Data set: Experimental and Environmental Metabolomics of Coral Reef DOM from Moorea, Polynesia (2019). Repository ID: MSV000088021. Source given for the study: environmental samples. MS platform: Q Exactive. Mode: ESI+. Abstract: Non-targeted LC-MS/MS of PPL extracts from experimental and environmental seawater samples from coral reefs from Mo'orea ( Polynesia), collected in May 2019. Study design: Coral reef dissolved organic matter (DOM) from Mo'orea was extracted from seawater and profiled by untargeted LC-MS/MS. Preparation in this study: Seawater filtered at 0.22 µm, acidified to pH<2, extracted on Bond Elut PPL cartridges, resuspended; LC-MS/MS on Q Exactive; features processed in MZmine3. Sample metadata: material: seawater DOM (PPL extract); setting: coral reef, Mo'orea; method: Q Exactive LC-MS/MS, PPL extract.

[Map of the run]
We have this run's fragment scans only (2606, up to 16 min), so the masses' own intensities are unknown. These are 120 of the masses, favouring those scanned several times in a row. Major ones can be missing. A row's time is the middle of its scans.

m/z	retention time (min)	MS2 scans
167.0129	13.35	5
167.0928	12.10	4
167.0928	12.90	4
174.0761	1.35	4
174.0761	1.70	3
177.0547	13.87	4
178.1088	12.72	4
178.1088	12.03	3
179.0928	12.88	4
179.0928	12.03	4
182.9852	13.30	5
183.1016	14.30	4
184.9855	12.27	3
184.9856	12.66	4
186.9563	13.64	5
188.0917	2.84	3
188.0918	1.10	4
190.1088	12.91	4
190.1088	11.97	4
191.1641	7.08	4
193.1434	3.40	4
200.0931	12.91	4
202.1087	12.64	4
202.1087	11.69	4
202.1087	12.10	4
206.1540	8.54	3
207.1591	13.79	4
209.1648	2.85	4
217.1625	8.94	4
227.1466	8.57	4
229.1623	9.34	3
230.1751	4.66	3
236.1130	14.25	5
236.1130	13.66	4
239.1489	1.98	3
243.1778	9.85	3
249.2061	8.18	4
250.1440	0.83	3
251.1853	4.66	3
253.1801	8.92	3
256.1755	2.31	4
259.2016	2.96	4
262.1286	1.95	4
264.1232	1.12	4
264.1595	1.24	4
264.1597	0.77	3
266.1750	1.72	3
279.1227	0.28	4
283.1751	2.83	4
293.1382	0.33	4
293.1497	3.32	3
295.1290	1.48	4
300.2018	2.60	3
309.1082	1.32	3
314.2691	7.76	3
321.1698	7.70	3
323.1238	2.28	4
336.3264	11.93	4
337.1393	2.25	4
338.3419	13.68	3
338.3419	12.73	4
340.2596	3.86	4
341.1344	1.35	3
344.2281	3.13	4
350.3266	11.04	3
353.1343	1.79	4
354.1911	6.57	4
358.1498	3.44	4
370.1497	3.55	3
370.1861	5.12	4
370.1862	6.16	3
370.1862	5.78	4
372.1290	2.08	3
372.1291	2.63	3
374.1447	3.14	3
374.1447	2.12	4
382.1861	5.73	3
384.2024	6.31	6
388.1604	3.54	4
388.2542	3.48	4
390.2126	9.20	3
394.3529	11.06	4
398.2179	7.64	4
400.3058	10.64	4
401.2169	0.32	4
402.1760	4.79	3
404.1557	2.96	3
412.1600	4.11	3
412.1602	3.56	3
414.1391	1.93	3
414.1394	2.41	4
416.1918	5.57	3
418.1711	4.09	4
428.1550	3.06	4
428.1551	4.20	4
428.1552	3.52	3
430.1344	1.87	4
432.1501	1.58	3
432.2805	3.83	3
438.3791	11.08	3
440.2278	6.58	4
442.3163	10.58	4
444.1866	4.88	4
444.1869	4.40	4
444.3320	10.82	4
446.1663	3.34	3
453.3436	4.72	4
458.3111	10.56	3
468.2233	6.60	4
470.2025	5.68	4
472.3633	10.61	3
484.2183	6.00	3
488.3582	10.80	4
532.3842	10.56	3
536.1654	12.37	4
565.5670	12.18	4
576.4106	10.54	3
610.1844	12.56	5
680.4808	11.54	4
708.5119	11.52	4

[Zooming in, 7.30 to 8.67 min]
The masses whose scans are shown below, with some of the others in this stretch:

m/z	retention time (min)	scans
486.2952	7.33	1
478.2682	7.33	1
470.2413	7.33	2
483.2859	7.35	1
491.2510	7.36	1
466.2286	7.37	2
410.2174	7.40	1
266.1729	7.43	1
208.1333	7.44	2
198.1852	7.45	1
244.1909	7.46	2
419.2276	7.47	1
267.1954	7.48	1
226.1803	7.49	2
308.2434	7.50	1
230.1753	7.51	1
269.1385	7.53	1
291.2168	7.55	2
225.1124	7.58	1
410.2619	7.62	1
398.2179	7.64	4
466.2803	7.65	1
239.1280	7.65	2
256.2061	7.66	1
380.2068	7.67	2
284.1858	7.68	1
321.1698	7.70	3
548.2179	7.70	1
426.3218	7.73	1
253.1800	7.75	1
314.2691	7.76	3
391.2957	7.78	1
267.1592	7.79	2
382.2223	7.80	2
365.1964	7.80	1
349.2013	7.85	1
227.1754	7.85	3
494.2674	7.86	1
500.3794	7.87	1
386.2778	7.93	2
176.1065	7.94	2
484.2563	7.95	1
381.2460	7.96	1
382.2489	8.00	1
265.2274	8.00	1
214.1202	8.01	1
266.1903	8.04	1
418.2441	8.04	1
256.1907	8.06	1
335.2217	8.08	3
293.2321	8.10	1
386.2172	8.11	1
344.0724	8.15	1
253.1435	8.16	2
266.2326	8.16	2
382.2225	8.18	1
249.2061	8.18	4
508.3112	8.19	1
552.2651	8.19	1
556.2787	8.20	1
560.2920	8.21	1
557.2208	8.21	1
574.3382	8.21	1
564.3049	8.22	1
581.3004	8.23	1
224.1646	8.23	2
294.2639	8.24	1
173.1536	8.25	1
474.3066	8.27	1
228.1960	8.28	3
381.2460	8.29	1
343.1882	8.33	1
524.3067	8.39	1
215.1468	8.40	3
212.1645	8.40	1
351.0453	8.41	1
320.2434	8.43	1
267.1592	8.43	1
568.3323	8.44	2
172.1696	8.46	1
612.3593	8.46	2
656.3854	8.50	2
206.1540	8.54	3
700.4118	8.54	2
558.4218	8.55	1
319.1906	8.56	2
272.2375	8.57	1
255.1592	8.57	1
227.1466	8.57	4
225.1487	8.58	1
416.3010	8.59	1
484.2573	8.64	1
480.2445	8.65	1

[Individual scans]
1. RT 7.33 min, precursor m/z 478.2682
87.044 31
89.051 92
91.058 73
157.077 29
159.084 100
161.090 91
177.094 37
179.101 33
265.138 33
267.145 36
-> Low-mass fragments fit 87.044 C4H7O2+. No confident formula. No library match.

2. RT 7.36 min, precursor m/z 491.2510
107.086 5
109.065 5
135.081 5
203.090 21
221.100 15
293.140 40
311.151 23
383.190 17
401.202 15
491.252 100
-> Tentative composition C24H35N4O7+. The call may need more than this one scan. Estimated probability 0.56.
Annotated peaks:
  491.252 C24H35N4O7+ precursor
  311.151 C17H19N4O2+ (loss of C7H16O5)
  135.081 C9H11O+
  109.065 C7H9O+
  107.086 C8H11+

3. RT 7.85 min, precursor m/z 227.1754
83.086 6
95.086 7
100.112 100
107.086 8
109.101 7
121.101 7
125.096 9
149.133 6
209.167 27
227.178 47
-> Tentative composition C12H23N2O2+. This scan alone may not settle the call. Estimated probability 0.85.
Annotated peaks:
  149.133 C11H17+ (loss of CH6N2O2)
  125.096 C8H13O+ (loss of C4H10N2O)
  121.101 C9H13+ (loss of C3H10N2O2)
  109.101 C8H13+ (loss of C4H10N2O2)
  107.086 C8H11+ (loss of C4H12N2O2)
  100.112 C6H14N+ (loss of C6H9NO2)
  95.086 C7H11+ (loss of C5H12N2O2)
  83.086 C6H11+ (loss of C6H12N2O2)

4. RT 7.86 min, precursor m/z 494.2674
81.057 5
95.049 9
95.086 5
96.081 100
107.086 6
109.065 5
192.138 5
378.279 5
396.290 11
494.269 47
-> Mass differences fit H3PO4 to 396.290. Low-mass fragments fit 107.086 C8H11+, 96.081 C6H10N+, 95.049 C6H7O+. Formula candidates: C26H41NO6P+, score 0.24. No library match.

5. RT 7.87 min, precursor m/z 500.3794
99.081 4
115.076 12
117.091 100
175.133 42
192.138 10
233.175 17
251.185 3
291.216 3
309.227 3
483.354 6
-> Likely PPG (8), CC(O)COC(C)COC(C)COC(C)COC(C)COC(C)COC(C)COC(C)CO (C24H50O9, [M+NH4]+). Estimated probability 0.75. Class: Organooxygen compounds.
Annotated peaks:
  483.354 C24H51O9+ (loss of NH3)
  233.175 C12H25O4+
  192.138 C12H18NO+
  175.133 C9H19O3+
  117.091 C6H13O2+
  115.076 C6H11O2+
Structure candidates for C24H50O9 [M+NH4]+, most likely first:
  PPG (8), CC(O)COC(C)COC(C)COC(C)COC(C)COC(C)COC(C)COC(C)CO: 0.75
  OCCCOCCCOCCCOCCCOCCCOCCCOCCCOCCCO: 0.05
  CC(O)COC(C)COC(C)COC(C)COCC(C)OCC(C)OCC(C)OCC(C)O: 0.04
  not listed: 0.16

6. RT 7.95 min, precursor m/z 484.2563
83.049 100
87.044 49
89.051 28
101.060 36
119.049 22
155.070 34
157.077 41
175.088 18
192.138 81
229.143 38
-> Low-mass fragments fit 155.070 C8H11O3+, 101.060 C5H9O2+, 87.044 C4H7O2+, 83.049 C5H7O+. No confident formula. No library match.

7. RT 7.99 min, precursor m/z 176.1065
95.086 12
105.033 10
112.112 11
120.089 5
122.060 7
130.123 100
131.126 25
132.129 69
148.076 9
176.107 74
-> Tentative composition C11H14NO+. This scan alone may not settle the call. Much of the strong signal is not assigned to this ion.

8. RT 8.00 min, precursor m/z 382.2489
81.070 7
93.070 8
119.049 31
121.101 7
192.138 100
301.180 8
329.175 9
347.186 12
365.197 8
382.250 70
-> Low-mass fragments fit 121.101 C9H13+, 93.070 C7H9+, 81.070 C6H9+. Formula candidates: C23H32N3O2+, score 0.41. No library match.

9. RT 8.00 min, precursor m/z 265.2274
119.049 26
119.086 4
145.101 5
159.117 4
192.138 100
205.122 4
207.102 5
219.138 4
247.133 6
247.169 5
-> Tentative composition C16H29N2O+. The call may need more than this one scan. Estimated probability 0.76.
Annotated peaks:
  192.138 C12H18NO+ (loss of C4H11N)
  145.101 C11H13+
  119.049 C8H7O+

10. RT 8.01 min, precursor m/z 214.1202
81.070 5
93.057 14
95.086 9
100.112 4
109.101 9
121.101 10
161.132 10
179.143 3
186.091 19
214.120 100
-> Ion C12H17NNaO+, likely [M+Na]+ of C12H17NO; structure open. Estimated probability 0.70.
Annotated peaks:
  214.120 C12H17NNaO+ precursor
  161.132 C12H17+ (loss of NNaO)
  121.101 C9H13+ (loss of C3H4NNaO)
  109.101 C8H13+ (loss of C4H4NNaO)
  100.112 C6H14N+ (loss of C6H3NaO)
  95.086 C7H11+ (loss of C5H6NNaO)
  93.057 C6H7N+•
  81.070 C6H9+ (loss of C6H8NNaO)

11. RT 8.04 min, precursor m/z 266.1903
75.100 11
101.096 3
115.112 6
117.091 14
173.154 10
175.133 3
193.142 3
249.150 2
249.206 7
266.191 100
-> Low-mass fragments fit 173.154 C10H21O2+, 117.091 C6H13O2+, 115.112 C7H15O+, 101.096 C6H13O+. No confident formula. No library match.

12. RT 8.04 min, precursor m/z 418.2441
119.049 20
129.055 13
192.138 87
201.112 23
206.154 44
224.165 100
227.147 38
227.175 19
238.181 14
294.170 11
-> Tentative composition C20H36NO8+. Estimated probability 0.74.
Annotated peaks:
  238.181 C14H24NO2+ (loss of C6H12O6)
  224.165 C13H22NO2+ (loss of C7H14O6)
  206.154 C13H20NO+
  201.112 C10H17O4+
  192.138 C12H18NO+
  129.055 C6H9O3+
  119.049 C8H7O+

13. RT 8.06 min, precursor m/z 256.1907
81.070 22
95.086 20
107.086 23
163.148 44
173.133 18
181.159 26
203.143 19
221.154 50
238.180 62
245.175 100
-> The ion is C14H26NO3+. Estimated probability 1.00.
Annotated peaks:
  238.180 C14H24NO2+ (loss of H2O)
  221.154 C14H21O2+ (loss of H2O + NH3)
  203.143 C14H19O+ (loss of 2 H2O + NH3)
  181.159 C12H21O+ (loss of C2H5NO2)
  173.133 C13H17+
  163.148 C12H19+ (loss of C2H7NO3)
  107.086 C8H11+ (loss of C6H15NO3)
  95.086 C7H11+ (loss of C7H15NO3)
  81.070 C6H9+ (loss of C8H17NO3)

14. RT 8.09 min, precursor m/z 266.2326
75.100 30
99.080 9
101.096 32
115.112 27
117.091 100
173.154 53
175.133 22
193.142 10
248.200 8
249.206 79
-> [M+NH4]+ of C13H28O4; a weak lead is Tri(propylene glycol) butyl ether, CCCCOCC(C)OCC(C)OCC(C)O or something close to it. Estimated probability 0.55. Class: Organooxygen compounds.
Annotated peaks:
  249.206 C13H29O4+ (loss of NH3)
  173.154 C10H21O2+
  117.091 C6H13O2+
  115.112 C7H15O+
  101.096 C6H13O+
  99.080 C6H11O+

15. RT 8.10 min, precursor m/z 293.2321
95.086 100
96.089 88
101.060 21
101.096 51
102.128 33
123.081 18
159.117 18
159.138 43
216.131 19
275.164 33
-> Ion C15H33O5+, likely [M+H]+ of C15H32O5; structure open. Estimated probability 0.89. Class: Organooxygen compounds. This scan alone may not settle the call.
Annotated peaks:
  159.138 C9H19O2+ (loss of C6H14O3)
  159.117 C12H15+
  123.081 C8H11O+
  101.096 C6H13O+ (loss of C9H20O4)
  101.060 C5H9O2+
  95.086 C7H11+

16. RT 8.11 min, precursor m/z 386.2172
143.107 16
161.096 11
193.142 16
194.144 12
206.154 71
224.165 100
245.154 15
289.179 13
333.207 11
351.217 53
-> Ion C19H32NO7+, likely [M+H]+ of C19H31NO7; structure open. This scan alone may not settle the call. Estimated probability 0.84.
Annotated peaks:
  289.179 C18H25O3+
  245.154 C16H21O2+
  224.165 C13H22NO2+ (loss of C6H10O5)
  206.154 C13H20NO+ (loss of C6H12O6)
  161.096 C11H13O+
  143.107 C8H15O2+

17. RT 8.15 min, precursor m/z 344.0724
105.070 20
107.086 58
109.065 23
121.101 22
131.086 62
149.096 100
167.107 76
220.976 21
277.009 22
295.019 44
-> Low-mass fragments fit 149.096 C10H13O+, 131.086 C10H11+, 121.101 C9H13+, 109.065 C7H9O+, 107.086 C8H11+, 105.070 C8H9+. No confident formula. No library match.

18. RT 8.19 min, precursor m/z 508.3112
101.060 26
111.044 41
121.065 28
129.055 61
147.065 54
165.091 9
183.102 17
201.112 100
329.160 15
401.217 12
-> Likely O=C(CCCCC(=O)OCCCCOC(=O)CCCCC(=O)OCCCCO)OCCCCO (C24H42O10, [M+NH4]+). Estimated probability 0.76. Class: Carboxylic acids and derivatives.
Annotated peaks:
  201.112 C10H17O4+ (*C(=O)CCCCC(=O)OCCCCO)
  183.102 C10H15O3+
  165.091 C10H13O2+
  147.065 C6H11O4+
  129.055 C6H9O3+
  121.065 C8H9O+
  111.044 C6H7O2+
  101.060 C5H9O2+
Structure candidates for C24H42O10 [M+NH4]+, most likely first:
  O=C(CCCCC(=O)OCCCCOC(=O)CCCCC(=O)OCCCCO)OCCCCO: 0.76
  not listed: 0.24

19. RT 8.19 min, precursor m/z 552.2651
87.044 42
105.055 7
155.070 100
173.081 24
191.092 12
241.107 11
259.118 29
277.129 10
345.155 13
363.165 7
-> Likely CC(O)CC(=O)OC(C)CC(=O)OC(C)CC(=O)OC(C)CC(=O)OC(C)CC(=O)OC(C)CC(=O)O (C24H38O13, [M+NH4]+). Estimated probability 0.76. Class: Carboxylic acids and derivatives.
Annotated peaks:
  363.165 C16H27O9+ (loss of C8H15NO4)
  345.155 C16H25O8+
  277.129 C12H21O7+
  259.118 C12H19O6+
  241.107 C12H17O5+
  191.092 C8H15O5+
  173.081 C8H13O4+
  155.070 C8H11O3+
  105.055 C4H9O3+
  87.044 C4H7O2+
Structure candidates for C24H38O13 [M+NH4]+, most likely first:
  CC(O)CC(=O)OC(C)CC(=O)OC(C)CC(=O)OC(C)CC(=O)OC(C)CC(=O)OC(C)CC(=O)O: 0.76
  not listed: 0.24

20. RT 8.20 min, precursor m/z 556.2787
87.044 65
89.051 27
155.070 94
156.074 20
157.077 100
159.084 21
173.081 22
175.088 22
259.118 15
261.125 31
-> Low-mass fragments fit 173.081 C8H13O4+, 155.070 C8H11O3+, 87.044 C4H7O2+. No confident formula. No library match.

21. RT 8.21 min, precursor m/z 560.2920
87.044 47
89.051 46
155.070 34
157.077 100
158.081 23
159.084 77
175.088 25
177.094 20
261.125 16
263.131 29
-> Low-mass fragments fit 155.070 C8H11O3+, 87.044 C4H7O2+. No confident formula. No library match.

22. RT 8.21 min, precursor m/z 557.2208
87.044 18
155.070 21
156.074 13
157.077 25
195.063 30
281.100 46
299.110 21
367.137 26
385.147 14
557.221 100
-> Elutes with scan 19, and the two masses fit one molecule, C24H38O13, as [M+NH4]+ there and [M+Na]+ here. The ion is then C24H38NaO13+.
Annotated peaks:
  557.221 C24H38NaO13+ precursor
  385.147 C16H26NaO9+ (loss of C8H12O4)
  367.137 C16H24NaO8+ (loss of C8H14O5)
  299.110 C12H20NaO7+
  281.100 C12H18NaO6+
  195.063 C8H12NaO4+
  155.070 C8H11O3+
  87.044 C4H7O2+
Structure candidates for C24H38O13 [M+Na]+, most likely first:
  CC(O)CC(=O)OC(C)CC(=O)OC(C)CC(=O)OC(C)CC(=O)OC(C)CC(=O)OC(C)CC(=O)O: 0.47
  not listed: 0.53

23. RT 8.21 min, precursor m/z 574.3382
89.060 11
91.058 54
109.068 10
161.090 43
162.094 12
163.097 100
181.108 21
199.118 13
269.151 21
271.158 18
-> Low-mass fragments fit 89.060 C4H9O2+. No confident formula. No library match.

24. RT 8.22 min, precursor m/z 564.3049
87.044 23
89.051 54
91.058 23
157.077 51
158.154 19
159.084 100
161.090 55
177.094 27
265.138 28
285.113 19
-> Low-mass fragments fit 158.154 C9H20NO+, 87.044 C4H7O2+. No confident formula. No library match.

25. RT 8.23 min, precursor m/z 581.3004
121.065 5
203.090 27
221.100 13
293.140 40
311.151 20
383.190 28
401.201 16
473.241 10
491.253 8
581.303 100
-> Tentative composition C26H46NO13+. What was isolated is the M+1 isotope of that ion.

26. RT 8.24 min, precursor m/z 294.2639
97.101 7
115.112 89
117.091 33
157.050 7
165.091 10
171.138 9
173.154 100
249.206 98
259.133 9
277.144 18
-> Ion C15H36NO4+, likely [M+NH4]+ of C15H32O4; structure open. Estimated probability 0.89.
Annotated peaks:
  249.206 C13H29O4+ (loss of C2H7N)
  117.091 C6H13O2+
  115.112 C7H15O+
  97.101 C7H13+
Structure candidates for C15H32O4 [M+NH4]+, most likely first:
  1-[2-[2-(2-ethoxypropoxy)propoxy]propoxy]butane, CCCCOCC(C)OCC(C)OCC(C)OCC: 0.11
  not listed: 0.89

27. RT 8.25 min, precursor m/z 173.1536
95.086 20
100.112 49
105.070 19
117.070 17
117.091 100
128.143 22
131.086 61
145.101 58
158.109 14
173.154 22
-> Ion C10H21O2+, likely [M+H]+ of C10H20O2; structure open.

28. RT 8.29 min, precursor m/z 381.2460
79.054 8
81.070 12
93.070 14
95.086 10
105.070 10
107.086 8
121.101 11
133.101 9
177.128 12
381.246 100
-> Formula candidates: C22H37O3S+, score 0.55. Assuming C22H37O3S+: fragments: 177.128 C12H17O+, 133.101 C10H13+, 121.101 C9H13+, 107.086 C8H11+, 105.070 C8H9+, 95.086 C7H11+, 93.070 C7H9+, 81.070 C6H9+, 79.054 C6H7+. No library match.

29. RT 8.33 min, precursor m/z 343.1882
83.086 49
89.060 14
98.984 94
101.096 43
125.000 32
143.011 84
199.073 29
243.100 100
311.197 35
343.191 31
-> Tentatively bis(2-butoxyethyl) 2-hydroxyethyl phosphate, CCCCOCCOP(=O)(OCCO)OCCOCCCC (C14H31O7P, [M+H]+). Estimated probability 0.59. Class: Organic phosphoric acids and derivatives.
Annotated peaks:
  343.191 C14H32O7P+ precursor
  243.100 C8H20O6P+ (loss of C6H12O)
  199.073 C6H16O5P+ (loss of C8H16O2)
  143.011 C2H8O5P+
  125.000 C2H6O4P+
  101.096 C6H13O+
  98.984 H4O4P+
  89.060 C4H9O2+
  83.086 C6H11+
Structure candidates for C14H31O7P [M+H]+, most likely first:
  bis(2-butoxyethyl) 2-hydroxyethyl phosphate, CCCCOCCOP(=O)(OCCO)OCCOCCCC: 0.59
  CCCCOCCOCCOP(=O)(O)OCCOCCCC (in silico): 0.05
  not listed: 0.36

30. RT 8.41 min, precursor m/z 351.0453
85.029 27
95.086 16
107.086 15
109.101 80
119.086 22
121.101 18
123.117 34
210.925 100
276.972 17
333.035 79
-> Mass differences fit H2O to 333.035. Formula candidates: C14H16BrN4O2+, score 0.82. Top candidate: [M+H]+ of C14H15BrN4O2. Assuming C14H16BrN4O2+: peaks explained: 333.035 C14H14BrN4O+, 276.972 C10H6BrN4O+, 121.101 C9H13+, 119.086 C9H11+, 109.101 C8H13+, 107.086 C8H11+, 95.086 C7H11+, 85.029 C4H5O2+. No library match.

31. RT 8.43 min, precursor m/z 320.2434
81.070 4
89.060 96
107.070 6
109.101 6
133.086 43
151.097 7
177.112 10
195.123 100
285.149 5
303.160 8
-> Ion C16H34NO5+, likely [M+NH4]+ of C16H30O5; structure open. Estimated probability 0.88.
Annotated peaks:
  195.123 C8H19O5+ (loss of C8H15N)
  177.112 C8H17O4+ (loss of C8H17NO)
  151.097 C6H15O4+ (loss of C10H19NO)
  133.086 C6H13O3+ (loss of C10H21NO2)
  109.101 C8H13+
  107.070 C4H11O3+
  89.060 C4H9O2+
  81.070 C6H9+
Structure candidates for C16H30O5 [M+NH4]+, most likely first:
  2-[2-[2-(2-octa-2,7-dienoxyethoxy)ethoxy]ethoxy]ethanol, C=CCCCC=CCOCCOCCOCCOCCO: 0.18
  OCCOCCOCCOCCOC1CCC=CCCC1 (in silico): 0.04
  not listed: 0.78

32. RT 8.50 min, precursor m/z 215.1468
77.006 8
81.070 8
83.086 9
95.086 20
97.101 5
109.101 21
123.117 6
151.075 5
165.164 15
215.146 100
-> Ion C12H23OS+, likely [M+H]+ of C12H22OS; structure open. Estimated probability 0.88.
Annotated peaks:
  215.146 C12H23OS+ precursor
  165.164 C12H21+ (loss of H2OS)
  123.117 C9H15+ (loss of C3H8OS)
  109.101 C8H13+ (loss of C4H10OS)
  97.101 C7H13+ (loss of C5H10OS)
  95.086 C7H11+ (loss of C5H12OS)
  83.086 C6H11+ (loss of C6H12OS)
  81.070 C6H9+ (loss of C6H14OS)
  77.006 C2H5OS+ (loss of C10H18)

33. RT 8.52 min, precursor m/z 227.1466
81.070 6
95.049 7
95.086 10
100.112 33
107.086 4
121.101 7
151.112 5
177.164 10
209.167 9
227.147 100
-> Ion C13H23OS+, likely [M+H]+ of C13H22OS; structure open. This scan alone may not settle the call. Estimated probability 0.82.
Annotated peaks:
  227.147 C13H23OS+ precursor
  177.164 C13H21+ (loss of H2OS)
  151.112 C10H15O+ (loss of C3H8S)
  121.101 C9H13+ (loss of C4H10OS)
  107.086 C8H11+ (loss of C5H12OS)
  95.086 C7H11+ (loss of C6H12OS)
  95.049 C6H7O+ (loss of C7H16S)
  81.070 C6H9+ (loss of C7H14OS)

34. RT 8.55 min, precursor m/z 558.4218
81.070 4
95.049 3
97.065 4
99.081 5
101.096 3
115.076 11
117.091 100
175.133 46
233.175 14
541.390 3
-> Tentatively PPG (9), CC(O)COC(C)COC(C)COC(C)COC(C)COC(C)COC(C)COC(C)COC(C)CO (C27H56O10, [M+NH4]+). Estimated probability 0.65. Class: Organooxygen compounds.
Annotated peaks:
  233.175 C12H25O4+
  175.133 C9H19O3+
  117.091 C6H13O2+
  115.076 C6H11O2+
  99.081 C6H11O+
  97.065 C6H9O+
Structure candidates for C27H56O10 [M+NH4]+, most likely first:
  PPG (9), CC(O)COC(C)COC(C)COC(C)COC(C)COC(C)COC(C)COC(C)COC(C)CO: 0.65
  not listed: 0.35

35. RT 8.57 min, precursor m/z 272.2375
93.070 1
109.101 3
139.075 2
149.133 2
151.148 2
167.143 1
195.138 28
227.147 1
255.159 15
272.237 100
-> Low-mass fragments fit 151.148 C11H19+, 149.133 C11H17+, 109.101 C8H13+, 93.070 C7H9+. No confident formula. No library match.

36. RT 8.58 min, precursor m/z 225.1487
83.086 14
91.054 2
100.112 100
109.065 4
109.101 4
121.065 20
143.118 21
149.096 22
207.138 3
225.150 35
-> The ion is C13H21O3+. This scan alone may not settle the call.

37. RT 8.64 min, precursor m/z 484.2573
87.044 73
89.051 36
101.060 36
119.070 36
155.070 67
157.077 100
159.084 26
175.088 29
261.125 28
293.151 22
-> Tentative composition C21H42NO9S+. This scan alone may not settle the call.

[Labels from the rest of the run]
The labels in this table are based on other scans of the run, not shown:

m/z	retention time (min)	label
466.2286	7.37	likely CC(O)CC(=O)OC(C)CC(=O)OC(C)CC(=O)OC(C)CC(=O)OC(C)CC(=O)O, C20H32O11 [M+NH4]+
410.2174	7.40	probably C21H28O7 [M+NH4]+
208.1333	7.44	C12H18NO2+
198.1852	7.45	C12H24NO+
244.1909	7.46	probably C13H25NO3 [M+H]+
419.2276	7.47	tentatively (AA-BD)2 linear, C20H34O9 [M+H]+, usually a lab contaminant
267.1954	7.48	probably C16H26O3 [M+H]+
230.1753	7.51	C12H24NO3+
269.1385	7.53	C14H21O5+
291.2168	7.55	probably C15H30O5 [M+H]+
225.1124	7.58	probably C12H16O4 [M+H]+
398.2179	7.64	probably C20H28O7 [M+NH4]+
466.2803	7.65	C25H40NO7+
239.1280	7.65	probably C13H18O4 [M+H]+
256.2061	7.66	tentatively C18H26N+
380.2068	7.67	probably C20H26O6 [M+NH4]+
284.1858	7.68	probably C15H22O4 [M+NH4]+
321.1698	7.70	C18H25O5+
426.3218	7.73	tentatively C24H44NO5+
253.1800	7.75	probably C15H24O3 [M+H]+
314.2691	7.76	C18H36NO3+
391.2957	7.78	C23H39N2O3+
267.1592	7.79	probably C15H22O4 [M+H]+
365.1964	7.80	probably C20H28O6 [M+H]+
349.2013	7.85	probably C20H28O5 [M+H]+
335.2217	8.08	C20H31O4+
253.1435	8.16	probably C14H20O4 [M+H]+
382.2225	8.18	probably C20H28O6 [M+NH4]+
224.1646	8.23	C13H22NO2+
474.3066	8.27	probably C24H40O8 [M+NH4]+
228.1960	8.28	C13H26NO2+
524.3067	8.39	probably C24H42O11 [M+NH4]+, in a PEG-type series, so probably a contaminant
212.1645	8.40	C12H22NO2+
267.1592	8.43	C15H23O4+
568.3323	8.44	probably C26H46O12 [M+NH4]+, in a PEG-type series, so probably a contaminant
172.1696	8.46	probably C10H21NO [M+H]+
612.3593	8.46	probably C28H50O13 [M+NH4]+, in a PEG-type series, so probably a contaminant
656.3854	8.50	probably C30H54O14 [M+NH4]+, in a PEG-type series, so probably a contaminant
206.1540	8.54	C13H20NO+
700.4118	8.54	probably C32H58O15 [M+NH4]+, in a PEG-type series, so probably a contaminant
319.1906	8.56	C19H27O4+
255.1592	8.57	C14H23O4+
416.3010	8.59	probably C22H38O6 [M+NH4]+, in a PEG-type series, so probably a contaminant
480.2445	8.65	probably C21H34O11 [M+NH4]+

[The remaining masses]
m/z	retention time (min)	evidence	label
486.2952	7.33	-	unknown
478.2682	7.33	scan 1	unknown
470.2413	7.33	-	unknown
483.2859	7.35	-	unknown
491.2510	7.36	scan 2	tentatively C24H35N4O7+
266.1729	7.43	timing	probably [M+Na]+ of the molecule that gives 244.1909 (C13H25NO3)
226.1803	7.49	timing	probably [M+H-H2O]+ of the molecule that gives 244.1909 (C13H25NO3)
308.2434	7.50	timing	probably [M+NH4]+ of the molecule that gives 291.2168 (C15H30O5)
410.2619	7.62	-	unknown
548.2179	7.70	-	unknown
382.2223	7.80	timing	probably [M+NH4]+ of the molecule that gives 365.1964 (C20H28O6)
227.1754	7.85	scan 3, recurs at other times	tentatively C12H23N2O2+ (perhaps background, or a peak's tail)
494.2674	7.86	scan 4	unknown
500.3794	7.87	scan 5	likely PPG (8), C24H50O9 [M+NH4]+, usually a lab contaminant
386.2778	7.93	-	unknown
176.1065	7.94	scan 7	tentatively C11H14NO+ (the spectrum may be mixed)
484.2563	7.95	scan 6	unknown
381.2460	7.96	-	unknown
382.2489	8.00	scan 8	unknown
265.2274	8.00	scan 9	tentatively C16H29N2O+
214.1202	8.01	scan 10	probably C12H17NO [M+Na]+
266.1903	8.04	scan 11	unknown
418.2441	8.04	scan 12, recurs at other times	tentatively C20H36NO8+ (perhaps background, or a peak's tail)
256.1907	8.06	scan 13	C14H26NO3+
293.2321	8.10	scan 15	probably C15H32O5 [M+H]+
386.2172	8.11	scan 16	probably C19H31NO7 [M+H]+
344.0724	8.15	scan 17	unknown
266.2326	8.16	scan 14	tentatively Tri(propylene glycol) butyl ether or an isomer, C13H28O4 [M+NH4]+, usually a lab contaminant
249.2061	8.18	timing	probably [M+H]+ of the molecule that gives 266.2326 (tentatively Tri(propylene glycol) butyl ether or an isomer), usually a lab contaminant
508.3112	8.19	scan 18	likely O=C(CCCCC(=O)OCCCCOC(=O)CCCCC(=O)OCCCCO)OCCCCO, C24H42O10 [M+NH4]+, usually a lab contaminant
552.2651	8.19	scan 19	likely CC(O)CC(=O)OC(C)CC(=O)OC(C)CC(=O)OC(C)CC(=O)OC(C)CC(=O)OC(C)CC(=O)O, C24H38O13 [M+NH4]+, usually a lab contaminant
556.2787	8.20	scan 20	unknown
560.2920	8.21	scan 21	unknown
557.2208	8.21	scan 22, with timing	probably [M+Na]+ of the molecule that gives 552.2651 (C24H38O13), usually a lab contaminant
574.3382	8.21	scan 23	unknown
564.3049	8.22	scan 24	unknown
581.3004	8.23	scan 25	perhaps an isotope peak of C26H46NO13+
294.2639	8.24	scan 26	probably C15H32O4 [M+NH4]+
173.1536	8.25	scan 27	probably C10H20O2 [M+H]+
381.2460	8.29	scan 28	unknown
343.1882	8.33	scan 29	tentatively bis(2-butoxyethyl) 2-hydroxyethyl phosphate, C14H31O7P [M+H]+, usually a lab contaminant
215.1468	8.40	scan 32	probably C12H22OS [M+H]+
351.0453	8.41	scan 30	unknown
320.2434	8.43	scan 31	probably C16H30O5 [M+NH4]+
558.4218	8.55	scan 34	tentatively PPG (9), C27H56O10 [M+NH4]+, usually a lab contaminant
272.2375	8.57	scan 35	unknown
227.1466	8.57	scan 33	probably C13H22OS [M+H]+
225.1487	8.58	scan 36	probably C13H21O3+
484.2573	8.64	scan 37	tentatively C21H42NO9S+

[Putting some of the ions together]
- At 7.46 min, 3 masses probably come from one molecule, C13H25NO3: 244.1909 [M+H]+, 266.1729 [M+Na]+ and 226.1803 [M+H-H2O]+.
- At 7.55 min, 2 masses probably come from one molecule, C15H30O5: 291.2168 [M+H]+ and 308.2434 [M+NH4]+.
- At 7.80 min, 2 masses probably come from one molecule, C20H28O6: 365.1964 [M+H]+ and 382.2223 [M+NH4]+.
- At 8.16 min, 2 masses probably come from one molecule, tentatively Tri(propylene glycol) butyl ether or an isomer (C13H28O4), usually a lab contaminant: 266.2326 [M+NH4]+ and 249.2061 [M+H]+.
- At 8.19 min, 2 masses probably come from one molecule, likely CC(O)CC(=O)OC(C)CC(=O)OC(C)CC(=O)OC(C)CC(=O)OC(C)CC(=O)OC(C)CC(=O)O (C24H38O13), usually a lab contaminant: 552.2651 [M+NH4]+ and 557.2208 [M+Na]+.